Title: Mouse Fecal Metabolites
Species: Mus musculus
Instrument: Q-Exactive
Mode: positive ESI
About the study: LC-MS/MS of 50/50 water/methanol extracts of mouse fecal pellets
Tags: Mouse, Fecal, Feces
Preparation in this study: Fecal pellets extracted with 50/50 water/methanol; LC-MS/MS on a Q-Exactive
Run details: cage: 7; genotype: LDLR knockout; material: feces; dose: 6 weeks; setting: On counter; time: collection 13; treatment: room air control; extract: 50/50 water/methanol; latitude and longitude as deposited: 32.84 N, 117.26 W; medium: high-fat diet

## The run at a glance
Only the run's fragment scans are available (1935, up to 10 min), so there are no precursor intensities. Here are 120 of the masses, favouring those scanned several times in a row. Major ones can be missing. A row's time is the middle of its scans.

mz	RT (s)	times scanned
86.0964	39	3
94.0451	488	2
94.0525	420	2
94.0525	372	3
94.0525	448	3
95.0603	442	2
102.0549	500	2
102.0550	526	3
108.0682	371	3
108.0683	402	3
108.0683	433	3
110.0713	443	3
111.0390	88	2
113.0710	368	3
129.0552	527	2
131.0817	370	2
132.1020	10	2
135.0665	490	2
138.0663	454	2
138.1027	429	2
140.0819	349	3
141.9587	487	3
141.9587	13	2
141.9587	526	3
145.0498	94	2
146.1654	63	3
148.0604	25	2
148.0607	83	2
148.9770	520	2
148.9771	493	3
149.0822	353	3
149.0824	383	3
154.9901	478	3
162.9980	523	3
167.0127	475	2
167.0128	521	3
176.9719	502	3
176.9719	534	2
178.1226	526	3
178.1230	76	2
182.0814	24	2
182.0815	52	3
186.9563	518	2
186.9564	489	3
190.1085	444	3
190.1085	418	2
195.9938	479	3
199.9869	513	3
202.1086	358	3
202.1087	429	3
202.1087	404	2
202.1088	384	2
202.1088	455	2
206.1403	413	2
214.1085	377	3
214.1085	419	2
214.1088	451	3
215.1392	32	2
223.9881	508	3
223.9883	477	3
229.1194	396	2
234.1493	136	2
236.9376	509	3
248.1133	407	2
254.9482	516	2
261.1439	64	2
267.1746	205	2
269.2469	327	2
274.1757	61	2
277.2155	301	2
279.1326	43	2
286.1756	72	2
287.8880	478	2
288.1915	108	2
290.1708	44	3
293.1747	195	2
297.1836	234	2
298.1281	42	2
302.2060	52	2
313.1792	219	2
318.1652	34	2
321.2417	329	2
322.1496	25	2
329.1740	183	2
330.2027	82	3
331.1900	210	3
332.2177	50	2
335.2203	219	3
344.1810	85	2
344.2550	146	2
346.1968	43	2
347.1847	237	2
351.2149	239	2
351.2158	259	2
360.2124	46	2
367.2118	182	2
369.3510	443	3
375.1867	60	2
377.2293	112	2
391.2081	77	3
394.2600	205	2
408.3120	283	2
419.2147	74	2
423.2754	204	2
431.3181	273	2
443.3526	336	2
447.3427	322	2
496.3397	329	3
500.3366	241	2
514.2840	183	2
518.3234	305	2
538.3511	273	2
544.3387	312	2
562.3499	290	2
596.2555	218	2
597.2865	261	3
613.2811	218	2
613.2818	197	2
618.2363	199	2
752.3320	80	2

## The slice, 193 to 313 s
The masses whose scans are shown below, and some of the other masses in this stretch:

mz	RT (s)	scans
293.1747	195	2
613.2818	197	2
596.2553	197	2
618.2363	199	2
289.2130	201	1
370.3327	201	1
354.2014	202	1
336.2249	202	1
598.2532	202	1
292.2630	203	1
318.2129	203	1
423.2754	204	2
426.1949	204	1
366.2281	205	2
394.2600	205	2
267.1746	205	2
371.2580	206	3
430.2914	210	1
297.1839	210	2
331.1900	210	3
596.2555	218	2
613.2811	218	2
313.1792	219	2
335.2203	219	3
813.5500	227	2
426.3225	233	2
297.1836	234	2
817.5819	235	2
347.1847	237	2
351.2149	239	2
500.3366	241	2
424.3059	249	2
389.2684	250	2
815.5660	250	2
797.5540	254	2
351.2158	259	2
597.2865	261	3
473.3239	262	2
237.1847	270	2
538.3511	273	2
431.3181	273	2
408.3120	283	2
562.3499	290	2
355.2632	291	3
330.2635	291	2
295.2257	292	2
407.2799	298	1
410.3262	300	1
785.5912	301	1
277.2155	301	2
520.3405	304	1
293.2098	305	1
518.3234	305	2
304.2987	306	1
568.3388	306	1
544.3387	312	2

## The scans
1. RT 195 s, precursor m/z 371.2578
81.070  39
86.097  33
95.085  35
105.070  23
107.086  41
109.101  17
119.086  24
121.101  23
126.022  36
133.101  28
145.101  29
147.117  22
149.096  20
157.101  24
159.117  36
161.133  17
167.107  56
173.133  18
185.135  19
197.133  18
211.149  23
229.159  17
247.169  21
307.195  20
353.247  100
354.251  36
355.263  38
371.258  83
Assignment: Losses from the precursor: H2O to 353.247. Fragments with one fitting formula: 173.133 C13H17+, 161.133 C12H17+, 159.117 C12H15+, 157.101 C12H13+, 147.117 C11H15+, 145.101 C11H13+, 133.101 C10H13+, 121.101 C9H13+, 119.086 C9H11+, 109.101 C8H13+, 107.086 C8H11+, 105.070 C8H9+, 95.085 C7H11+, 86.097 C5H12N+, 81.070 C6H9+. Commonly read as 86.097 (leucine or isoleucine immonium), though other structures fit. No confident formula. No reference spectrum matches.

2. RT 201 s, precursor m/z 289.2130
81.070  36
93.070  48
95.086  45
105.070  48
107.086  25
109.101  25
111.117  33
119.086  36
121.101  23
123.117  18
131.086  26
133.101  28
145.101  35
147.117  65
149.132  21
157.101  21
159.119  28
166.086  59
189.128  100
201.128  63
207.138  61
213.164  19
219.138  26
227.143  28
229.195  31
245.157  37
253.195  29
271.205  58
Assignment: Fragments with one fitting formula: 149.132 C11H17+, 123.117 C9H15+, 121.101 C9H13+, 111.117 C8H15+, 109.101 C8H13+, 107.086 C8H11+, 95.086 C7H11+, 93.070 C7H9+, 81.070 C6H9+. Ranked ion formulas (unconfirmed): C14H29N2O4+, score 0.12. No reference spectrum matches.

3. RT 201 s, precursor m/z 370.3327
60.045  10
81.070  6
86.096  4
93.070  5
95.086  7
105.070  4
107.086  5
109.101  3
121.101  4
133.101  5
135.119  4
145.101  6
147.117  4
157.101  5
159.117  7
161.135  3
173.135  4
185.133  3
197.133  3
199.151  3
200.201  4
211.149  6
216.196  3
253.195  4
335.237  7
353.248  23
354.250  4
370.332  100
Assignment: Composition C22H44NO3+; not identified further. A better scan would help confirm this.
Peaks:
- m/z 60.045 C2H6NO+
- m/z 81.070 C6H9+
- m/z 86.096 C5H12N+
- m/z 93.070 C7H9+
- m/z 95.086 C7H11+
- m/z 105.070 C8H9+
- m/z 107.086 C8H11+
- m/z 109.101 C8H13+
- m/z 121.101 C9H13+
- m/z 133.101 C10H13+
- m/z 145.101 C11H13+
- m/z 147.117 C11H15+
- m/z 157.101 C12H13+
- m/z 159.117 C12H15+
- m/z 185.133 C14H17+
- m/z 200.201 C12H26NO+
- m/z 216.196 C12H26NO2+
- m/z 370.332 C22H44NO3+ precursor

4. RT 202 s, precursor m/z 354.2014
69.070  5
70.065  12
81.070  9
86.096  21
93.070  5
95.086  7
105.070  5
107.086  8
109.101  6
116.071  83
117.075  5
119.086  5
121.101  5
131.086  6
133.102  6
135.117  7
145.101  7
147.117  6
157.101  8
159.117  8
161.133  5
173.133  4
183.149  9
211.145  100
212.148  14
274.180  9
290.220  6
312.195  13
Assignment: Likely formula C17H27N3O5 ([M+H]+, ion C17H28N3O5+).
Peaks:
- m/z 69.070 C5H9+
- m/z 70.065 C4H8N+
- m/z 81.070 C6H9+
- m/z 86.096 C5H12N+
- m/z 93.070 C7H9+
- m/z 95.086 C7H11+
- m/z 105.070 C8H9+
- m/z 107.086 C8H11+
- m/z 109.101 C8H13+
- m/z 116.071 C5H10NO2+
- m/z 119.086 C9H11+
- m/z 121.101 C9H13+
- m/z 131.086 C10H11+
- m/z 133.102 C10H13+
- m/z 135.117 C10H15+
- m/z 145.101 C11H13+
- m/z 147.117 C11H15+
- m/z 157.101 C12H13+
- m/z 159.117 C12H15+
- m/z 161.133 C12H17+
- m/z 183.149 C10H19N2O+
- m/z 211.145 C11H19N2O2+

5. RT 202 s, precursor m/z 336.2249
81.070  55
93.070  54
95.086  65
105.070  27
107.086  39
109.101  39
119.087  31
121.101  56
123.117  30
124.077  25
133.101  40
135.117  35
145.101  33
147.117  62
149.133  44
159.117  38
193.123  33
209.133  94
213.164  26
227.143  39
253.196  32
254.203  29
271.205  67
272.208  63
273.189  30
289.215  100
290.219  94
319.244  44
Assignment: Losses from the precursor: CH2O2 to 290.219, CH2O2 + H2O to 272.208. Fragments with one fitting formula: 149.133 C11H17+, 135.117 C10H15+, 133.101 C10H13+, 123.117 C9H15+, 121.101 C9H13+, 109.101 C8H13+, 107.086 C8H11+, 105.070 C8H9+, 95.086 C7H11+, 93.070 C7H9+, 81.070 C6H9+. No confident formula. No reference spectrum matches.

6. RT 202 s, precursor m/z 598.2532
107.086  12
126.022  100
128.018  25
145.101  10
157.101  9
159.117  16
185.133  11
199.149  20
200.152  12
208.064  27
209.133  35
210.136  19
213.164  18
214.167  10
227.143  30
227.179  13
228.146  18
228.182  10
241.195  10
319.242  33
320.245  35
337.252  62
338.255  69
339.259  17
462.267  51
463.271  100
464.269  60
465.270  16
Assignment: Fragments with one fitting formula: 159.117 C12H15+, 157.101 C12H13+, 145.101 C11H13+, 107.086 C8H11+. No confident formula. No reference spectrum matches.

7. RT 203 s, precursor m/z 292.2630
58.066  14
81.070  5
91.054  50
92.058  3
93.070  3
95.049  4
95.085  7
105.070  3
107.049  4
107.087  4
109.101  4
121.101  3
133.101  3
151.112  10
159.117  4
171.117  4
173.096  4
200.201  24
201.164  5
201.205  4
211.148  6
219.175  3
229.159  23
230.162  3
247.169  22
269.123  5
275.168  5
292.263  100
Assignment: Likely formula C19H34NO ([M]+, ion C19H34NO+).
Peaks:
- m/z 58.066 C3H8N+
- m/z 81.070 C6H9+
- m/z 91.054 C7H7+
- m/z 93.070 C7H9+
- m/z 95.049 C6H7O+
- m/z 95.085 C7H11+
- m/z 105.070 C8H9+
- m/z 107.049 C7H7O+
- m/z 107.087 C8H11+
- m/z 109.101 C8H13+
- m/z 121.101 C9H13+
- m/z 133.101 C10H13+
- m/z 151.112 C10H15O+
- m/z 159.117 C12H15+
- m/z 200.201 C12H26NO+ (C7H8 lost)
- m/z 219.175 C15H23O+ (C4H11N lost)
- m/z 292.263 C19H34NO+ precursor
Candidates for C19H34NO [M]+, with the chance of each:
- C[N+](C)(CCCCCCCCCCO)Cc1ccccc1 (in silico) (17%)
- not listed (83%)

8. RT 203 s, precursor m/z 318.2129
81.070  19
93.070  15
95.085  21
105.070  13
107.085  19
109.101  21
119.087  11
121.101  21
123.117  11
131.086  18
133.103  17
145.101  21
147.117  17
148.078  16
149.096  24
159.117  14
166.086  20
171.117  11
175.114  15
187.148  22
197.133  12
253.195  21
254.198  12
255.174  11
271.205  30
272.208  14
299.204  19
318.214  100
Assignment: Ion formula probably C20H29O3+. What was isolated is the M+1 isotope of that ion.

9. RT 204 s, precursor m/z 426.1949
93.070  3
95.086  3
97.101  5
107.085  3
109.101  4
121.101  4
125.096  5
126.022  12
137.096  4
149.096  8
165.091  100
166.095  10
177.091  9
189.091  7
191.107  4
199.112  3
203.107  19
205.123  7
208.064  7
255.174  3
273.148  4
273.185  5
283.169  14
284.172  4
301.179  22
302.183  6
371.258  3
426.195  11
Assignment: Likely formula C21H31NO6S ([M+H]+, ion C21H32NO6S+).
Peaks:
- m/z 97.101 C7H13+
- m/z 109.101 C8H13+
- m/z 121.101 C9H13+
- m/z 125.096 C8H13O+
- m/z 126.022 C2H8NO3S+
- m/z 137.096 C9H13O+
- m/z 149.096 C10H13O+
- m/z 165.091 C10H13O2+
- m/z 177.091 C11H13O2+
- m/z 189.091 C12H13O2+
- m/z 191.107 C12H15O2+
- m/z 203.107 C13H15O2+
- m/z 205.123 C13H17O2+
- m/z 208.064 C7H14NO4S+
- m/z 273.185 C18H25O2+
- m/z 283.169 C19H23O2+
- m/z 301.179 C19H25O3+
- m/z 426.195 C21H32NO6S+ precursor

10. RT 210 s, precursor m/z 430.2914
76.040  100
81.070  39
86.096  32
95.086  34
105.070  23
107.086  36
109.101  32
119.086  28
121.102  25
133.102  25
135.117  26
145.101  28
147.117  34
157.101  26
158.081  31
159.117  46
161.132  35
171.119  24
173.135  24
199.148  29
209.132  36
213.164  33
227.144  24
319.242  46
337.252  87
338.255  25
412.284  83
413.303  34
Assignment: Ion formula probably C26H40NO4+. A better scan would help confirm this.
Peaks:
- m/z 76.040 C2H6NO2+
- m/z 81.070 C6H9+
- m/z 86.096 C5H12N+
- m/z 95.086 C7H11+
- m/z 105.070 C8H9+
- m/z 107.086 C8H11+
- m/z 109.101 C8H13+
- m/z 119.086 C9H11+
- m/z 121.102 C9H13+
- m/z 133.102 C10H13+
- m/z 135.117 C10H15+
- m/z 145.101 C11H13+
- m/z 147.117 C11H15+
- m/z 157.101 C12H13+
- m/z 158.081 C7H12NO3+
- m/z 159.117 C12H15+
- m/z 161.132 C12H17+
- m/z 199.148 C15H19+
- m/z 209.132 C16H17+
- m/z 213.164 C16H21+
- m/z 227.144 C16H19O+
- m/z 319.242 C24H31+
- m/z 337.252 C24H33O+ (C2H7NO3 lost)
- m/z 412.284 C26H38NO3+ (H2O lost)

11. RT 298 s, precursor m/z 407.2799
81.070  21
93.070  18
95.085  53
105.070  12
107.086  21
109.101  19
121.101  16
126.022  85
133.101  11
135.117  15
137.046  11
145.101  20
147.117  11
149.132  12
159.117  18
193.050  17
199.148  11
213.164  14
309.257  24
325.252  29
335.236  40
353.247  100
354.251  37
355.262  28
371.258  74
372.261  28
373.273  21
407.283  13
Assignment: Likely formula C24H38O5 ([M+H]+, ion C24H39O5+). Likely class: Steroids and steroid derivatives.
Peaks:
- m/z 81.070 C6H9+
- m/z 93.070 C7H9+
- m/z 95.085 C7H11+
- m/z 105.070 C8H9+
- m/z 107.086 C8H11+
- m/z 109.101 C8H13+
- m/z 121.101 C9H13+
- m/z 133.101 C10H13+
- m/z 135.117 C10H15+
- m/z 145.101 C11H13+
- m/z 147.117 C11H15+
- m/z 149.132 C11H17+
- m/z 159.117 C12H15+
- m/z 193.050 C10H9O4+
- m/z 199.148 C15H19+
- m/z 213.164 C16H21+
- m/z 309.257 C23H33+
- m/z 325.252 C23H33O+
- m/z 335.236 C24H31O+
- m/z 353.247 C24H33O2+ (3 H2O lost)
- m/z 371.258 C24H35O3+ (2 H2O lost)
- m/z 407.283 C24H39O5+ precursor

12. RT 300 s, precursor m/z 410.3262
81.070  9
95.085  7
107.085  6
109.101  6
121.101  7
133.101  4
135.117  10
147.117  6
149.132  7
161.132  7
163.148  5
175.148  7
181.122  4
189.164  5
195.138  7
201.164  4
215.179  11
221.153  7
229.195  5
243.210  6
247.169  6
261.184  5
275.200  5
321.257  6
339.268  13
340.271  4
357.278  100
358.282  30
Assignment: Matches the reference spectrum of Deoxycholic acid. Formula C24H40O4, ion [M+NH4]+, structure CC(CCC(=O)O)C1CCC2C3CCC4CC(O)CCC4(C)C3CC(O)C12C. Alternative with the same formula: ChenoDeoxyCholic acid (CC(CCC(=O)O)C1CCC2C3C(O)CC4CC(O)CCC4(C)C3CCC12C).
Peaks:
- m/z 81.070 C6H9+
- m/z 95.085 C7H11+
- m/z 107.085 C8H11+
- m/z 109.101 C8H13+
- m/z 121.101 C9H13+
- m/z 133.101 C10H13+
- m/z 135.117 C10H15+
- m/z 147.117 C11H15+
- m/z 149.132 C11H17+
- m/z 161.132 C12H17+
- m/z 163.148 C12H19+
- m/z 175.148 C13H19+
- m/z 181.122 C11H17O2+
- m/z 189.164 C14H21+
- m/z 195.138 C12H19O2+
- m/z 201.164 C15H21+
- m/z 215.179 C16H23+
- m/z 221.153 C14H21O2+
- m/z 321.257 C24H33+
- m/z 339.268 C24H35O+
- m/z 357.278 C24H37O2+ (2 H2O + NH3 lost)

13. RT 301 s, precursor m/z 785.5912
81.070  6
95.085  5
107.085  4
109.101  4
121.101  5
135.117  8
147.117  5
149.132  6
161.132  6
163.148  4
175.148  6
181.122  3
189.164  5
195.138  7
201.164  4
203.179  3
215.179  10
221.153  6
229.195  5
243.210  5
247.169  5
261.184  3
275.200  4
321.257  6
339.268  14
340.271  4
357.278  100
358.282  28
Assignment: Elutes with scan 12, and together they fit one molecule, C24H40O4, as [M+NH4]+ there and [2M+H]+ here. So this ion is probably C48H81O8+.
Peaks:
- m/z 81.070 C6H9+
- m/z 95.085 C7H11+
- m/z 107.085 C8H11+
- m/z 109.101 C8H13+
- m/z 121.101 C9H13+
- m/z 135.117 C10H15+
- m/z 147.117 C11H15+
- m/z 149.132 C11H17+
- m/z 161.132 C12H17+
- m/z 163.148 C12H19+
- m/z 175.148 C13H19+
- m/z 189.164 C14H21+
- m/z 195.138 C12H19O2+
- m/z 215.179 C16H23+
- m/z 221.153 C14H21O2+
- m/z 229.195 C17H25+
- m/z 243.210 C18H27+
- m/z 247.169 C16H23O2+
- m/z 321.257 C24H33+
- m/z 339.268 C24H35O+
- m/z 357.278 C24H37O2+
Candidates for C24H40O4 [2M+H]+, with the chance of each:
- Deoxycholic acid, CC(CCC(=O)O)C1CCC2C3CCC4CC(O)CCC4(C)C3CC(O)C12C (26%)
- ChenoDeoxyCholic acid, CC(CCC(=O)O)C1CCC2C3C(O)CC4CC(O)CCC4(C)C3CCC12C (16%)
- Hyodeoxycholic acid, CC(CCC(=O)O)C1CCC2C3CC(O)C4CC(O)CCC4(C)C3CCC12C (12%)
- CC(CCC(=O)O)C1CCC2C3CCC4CC(O)CCC4(C)C3C(O)CC12C (8%)
- 1beta,3alpha-Dihydroxy-5beta-cholan-24-oic Acid, CC(CCC(=O)O)C1CCC2C3CCC4CC(O)CC(O)C4(C)C3CCC12C (7%)
- not listed (31%)

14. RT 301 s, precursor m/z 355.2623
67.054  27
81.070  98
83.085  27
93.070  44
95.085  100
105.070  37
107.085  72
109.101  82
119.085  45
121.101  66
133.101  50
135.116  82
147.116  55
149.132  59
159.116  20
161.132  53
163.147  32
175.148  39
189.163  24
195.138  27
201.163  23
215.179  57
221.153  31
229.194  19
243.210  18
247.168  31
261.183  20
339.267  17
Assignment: Composition C24H35O2+; not identified further.
Peaks:
- m/z 67.054 C5H7+
- m/z 81.070 C6H9+
- m/z 83.085 C6H11+
- m/z 93.070 C7H9+
- m/z 95.085 C7H11+
- m/z 105.070 C8H9+
- m/z 107.085 C8H11+
- m/z 109.101 C8H13+
- m/z 119.085 C9H11+
- m/z 121.101 C9H13+
- m/z 133.101 C10H13+
- m/z 135.116 C10H15+
- m/z 147.116 C11H15+
- m/z 149.132 C11H17+
- m/z 159.116 C12H15+
- m/z 161.132 C12H17+
- m/z 163.147 C12H19+
- m/z 175.148 C13H19+
- m/z 189.163 C14H21+
- m/z 195.138 C12H19O2+
- m/z 201.163 C15H21+
- m/z 215.179 C16H23+
- m/z 221.153 C14H21O2+
- m/z 229.194 C17H25+
- m/z 243.210 C18H27+
- m/z 247.168 C16H23O2+
- m/z 261.183 C17H25O2+ (C7H10 lost)

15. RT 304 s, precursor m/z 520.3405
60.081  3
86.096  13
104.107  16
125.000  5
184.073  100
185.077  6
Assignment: LPC 18:2, C26H50NO7P, [M+H]+; lysophosphatidylcholine by its class-specific fragments.
Peaks:
- m/z 86.096 C5H12N+
- m/z 104.107 C5H14NO+
- m/z 125.000 C2H6O4P+
- m/z 184.073 C5H15NO4P+

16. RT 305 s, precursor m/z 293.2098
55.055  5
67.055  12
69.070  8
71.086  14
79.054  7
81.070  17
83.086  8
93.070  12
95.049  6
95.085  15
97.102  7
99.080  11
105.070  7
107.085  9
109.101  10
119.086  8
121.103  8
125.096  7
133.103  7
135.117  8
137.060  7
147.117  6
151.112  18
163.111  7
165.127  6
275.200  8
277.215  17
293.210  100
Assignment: Composition C18H29O3+; not identified further.
Peaks:
- m/z 55.055 C4H7+
- m/z 67.055 C5H7+
- m/z 69.070 C5H9+
- m/z 71.086 C5H11+
- m/z 79.054 C6H7+
- m/z 81.070 C6H9+
- m/z 83.086 C6H11+
- m/z 93.070 C7H9+
- m/z 95.049 C6H7O+
- m/z 95.085 C7H11+
- m/z 97.102 C7H13+
- m/z 99.080 C6H11O+
- m/z 105.070 C8H9+
- m/z 107.085 C8H11+
- m/z 109.101 C8H13+
- m/z 119.086 C9H11+
- m/z 125.096 C8H13O+
- m/z 135.117 C10H15+
- m/z 137.060 C8H9O2+
- m/z 147.117 C11H15+
- m/z 151.112 C10H15O+
- m/z 163.111 C11H15O+
- m/z 165.127 C11H17O+
- m/z 275.200 C18H27O2+ (H2O lost)
- m/z 293.210 C18H29O3+ precursor

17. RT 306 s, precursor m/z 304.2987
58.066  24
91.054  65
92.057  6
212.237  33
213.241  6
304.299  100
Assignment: Benzododecinium, CCCCCCCCCCCC[N+](C)(C)Cc1ccccc1 or a close isomer (C21H38N, [M]+). Likely class: Benzene and substituted derivatives.
Peaks:
- m/z 58.066 C3H8N+
- m/z 91.054 C7H7+
- m/z 212.237 C14H30N+ (C7H8 lost)
- m/z 304.299 C21H38N+ precursor

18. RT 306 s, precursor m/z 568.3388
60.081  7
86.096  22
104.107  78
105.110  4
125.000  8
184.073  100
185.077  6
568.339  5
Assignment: LPC 22:6, C30H50NO7P, [M+H]+; lysophosphatidylcholine by its class-specific fragments.
Peaks:
- m/z 60.081 C3H10N+
- m/z 86.096 C5H12N+
- m/z 104.107 C5H14NO+
- m/z 125.000 C2H6O4P+
- m/z 184.073 C5H15NO4P+
- m/z 568.339 C30H51NO7P+ precursor

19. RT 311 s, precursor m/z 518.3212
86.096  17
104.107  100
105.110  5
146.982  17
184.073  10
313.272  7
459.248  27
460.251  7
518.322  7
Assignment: C24H50NO7P, seen as [M+Na]+: LPC 16:0.
Peaks:
- m/z 86.096 C5H12N+
- m/z 104.107 C5H14NO+
- m/z 146.982 C2H5NaO4P+
- m/z 313.272 C19H37O3+
- m/z 459.248 C21H41NaO7P+ (C3H9N lost)
- m/z 518.322 C24H50NNaO7P+ precursor

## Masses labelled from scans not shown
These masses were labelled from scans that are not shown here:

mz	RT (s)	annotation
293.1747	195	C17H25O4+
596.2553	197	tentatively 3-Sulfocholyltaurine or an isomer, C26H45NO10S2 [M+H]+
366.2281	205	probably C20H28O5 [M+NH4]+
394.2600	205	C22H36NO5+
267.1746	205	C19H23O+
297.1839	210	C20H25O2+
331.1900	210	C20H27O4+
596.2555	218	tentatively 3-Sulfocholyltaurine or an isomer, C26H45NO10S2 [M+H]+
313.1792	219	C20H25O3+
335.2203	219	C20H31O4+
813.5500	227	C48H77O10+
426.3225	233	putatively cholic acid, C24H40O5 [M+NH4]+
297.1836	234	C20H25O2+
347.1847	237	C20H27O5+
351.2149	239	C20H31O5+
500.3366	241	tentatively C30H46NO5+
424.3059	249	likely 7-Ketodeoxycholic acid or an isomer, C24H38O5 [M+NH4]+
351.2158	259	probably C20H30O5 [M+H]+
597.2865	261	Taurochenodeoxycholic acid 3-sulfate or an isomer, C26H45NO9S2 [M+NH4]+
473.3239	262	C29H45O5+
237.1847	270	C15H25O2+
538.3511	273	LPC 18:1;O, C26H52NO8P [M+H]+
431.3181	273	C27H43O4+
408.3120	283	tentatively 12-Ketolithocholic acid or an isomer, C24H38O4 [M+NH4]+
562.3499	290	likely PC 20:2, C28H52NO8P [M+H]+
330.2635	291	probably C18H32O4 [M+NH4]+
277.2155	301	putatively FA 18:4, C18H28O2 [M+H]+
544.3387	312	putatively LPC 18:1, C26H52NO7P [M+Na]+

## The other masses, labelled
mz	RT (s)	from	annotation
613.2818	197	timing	probably [M+NH4]+ of the molecule that gives 596.2553 (tentatively 3-Sulfocholyltaurine or an isomer)
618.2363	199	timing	probably [M+Na]+ of the molecule that gives 596.2553 (tentatively 3-Sulfocholyltaurine or an isomer)
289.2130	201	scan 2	unlabelled
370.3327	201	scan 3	probably C22H44NO3+
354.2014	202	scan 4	probably C17H27N3O5 [M+H]+
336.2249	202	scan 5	unlabelled
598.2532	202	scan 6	unlabelled
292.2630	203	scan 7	probably C19H34NO [M]+
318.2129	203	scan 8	perhaps an isotope peak of C20H29O3+
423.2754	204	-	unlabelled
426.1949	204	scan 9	probably C21H31NO6S [M+H]+
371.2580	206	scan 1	unlabelled
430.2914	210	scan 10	tentatively C26H40NO4+
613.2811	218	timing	probably [M+NH4]+ of the molecule that gives 596.2555 (tentatively 3-Sulfocholyltaurine or an isomer)
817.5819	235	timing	probably [2M+H]+ of the molecule that gives 426.3225 (putatively cholic acid)
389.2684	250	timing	probably [M+H-H2O]+ of the molecule that gives 424.3059 (likely 7-Ketodeoxycholic acid or an isomer)
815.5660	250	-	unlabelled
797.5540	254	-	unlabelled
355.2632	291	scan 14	C24H35O2+
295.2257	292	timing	probably [M+H-H2O]+ of the molecule that gives 330.2635 (C18H32O4)
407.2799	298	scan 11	probably C24H38O5 [M+H]+
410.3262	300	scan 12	putatively Deoxycholic acid or an isomer, C24H40O4 [M+NH4]+
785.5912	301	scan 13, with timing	probably [2M+H]+ of the molecule that gives 410.3262 (putatively Deoxycholic acid or an isomer)
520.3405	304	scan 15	LPC 18:2, C26H50NO7P [M+H]+
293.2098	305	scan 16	C18H29O3+
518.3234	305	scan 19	putatively LPC 16:0, C24H50NO7P [M+Na]+
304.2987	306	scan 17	Benzododecinium or an isomer, C21H38N [M]+, usually a lab contaminant
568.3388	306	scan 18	LPC 22:6, C30H50NO7P [M+H]+

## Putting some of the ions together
- At 197 s, 3 masses probably come from one molecule, tentatively 3-Sulfocholyltaurine or an isomer (C26H45NO10S2): 596.2553 [M+H]+, 618.2363 [M+Na]+ and 613.2818 [M+NH4]+.
- At 218 s, 2 masses probably come from one molecule, tentatively 3-Sulfocholyltaurine or an isomer (C26H45NO10S2): 596.2555 [M+H]+ and 613.2811 [M+NH4]+.
- At 233 s, 2 masses probably come from one molecule, putatively cholic acid (C24H40O5): 426.3225 [M+NH4]+ and 817.5819 [2M+H]+.
- At 249 s, 2 masses probably come from one molecule, likely 7-Ketodeoxycholic acid or an isomer (C24H38O5): 424.3059 [M+NH4]+ and 389.2684 [M+H-H2O]+.
- At 291 s, 2 masses probably come from one molecule, C18H32O4: 330.2635 [M+NH4]+ and 295.2257 [M+H-H2O]+.
- At 300 s, 2 masses probably come from one molecule, putatively Deoxycholic acid or an isomer (C24H40O4): 410.3262 [M+NH4]+ and 785.5912 [2M+H]+.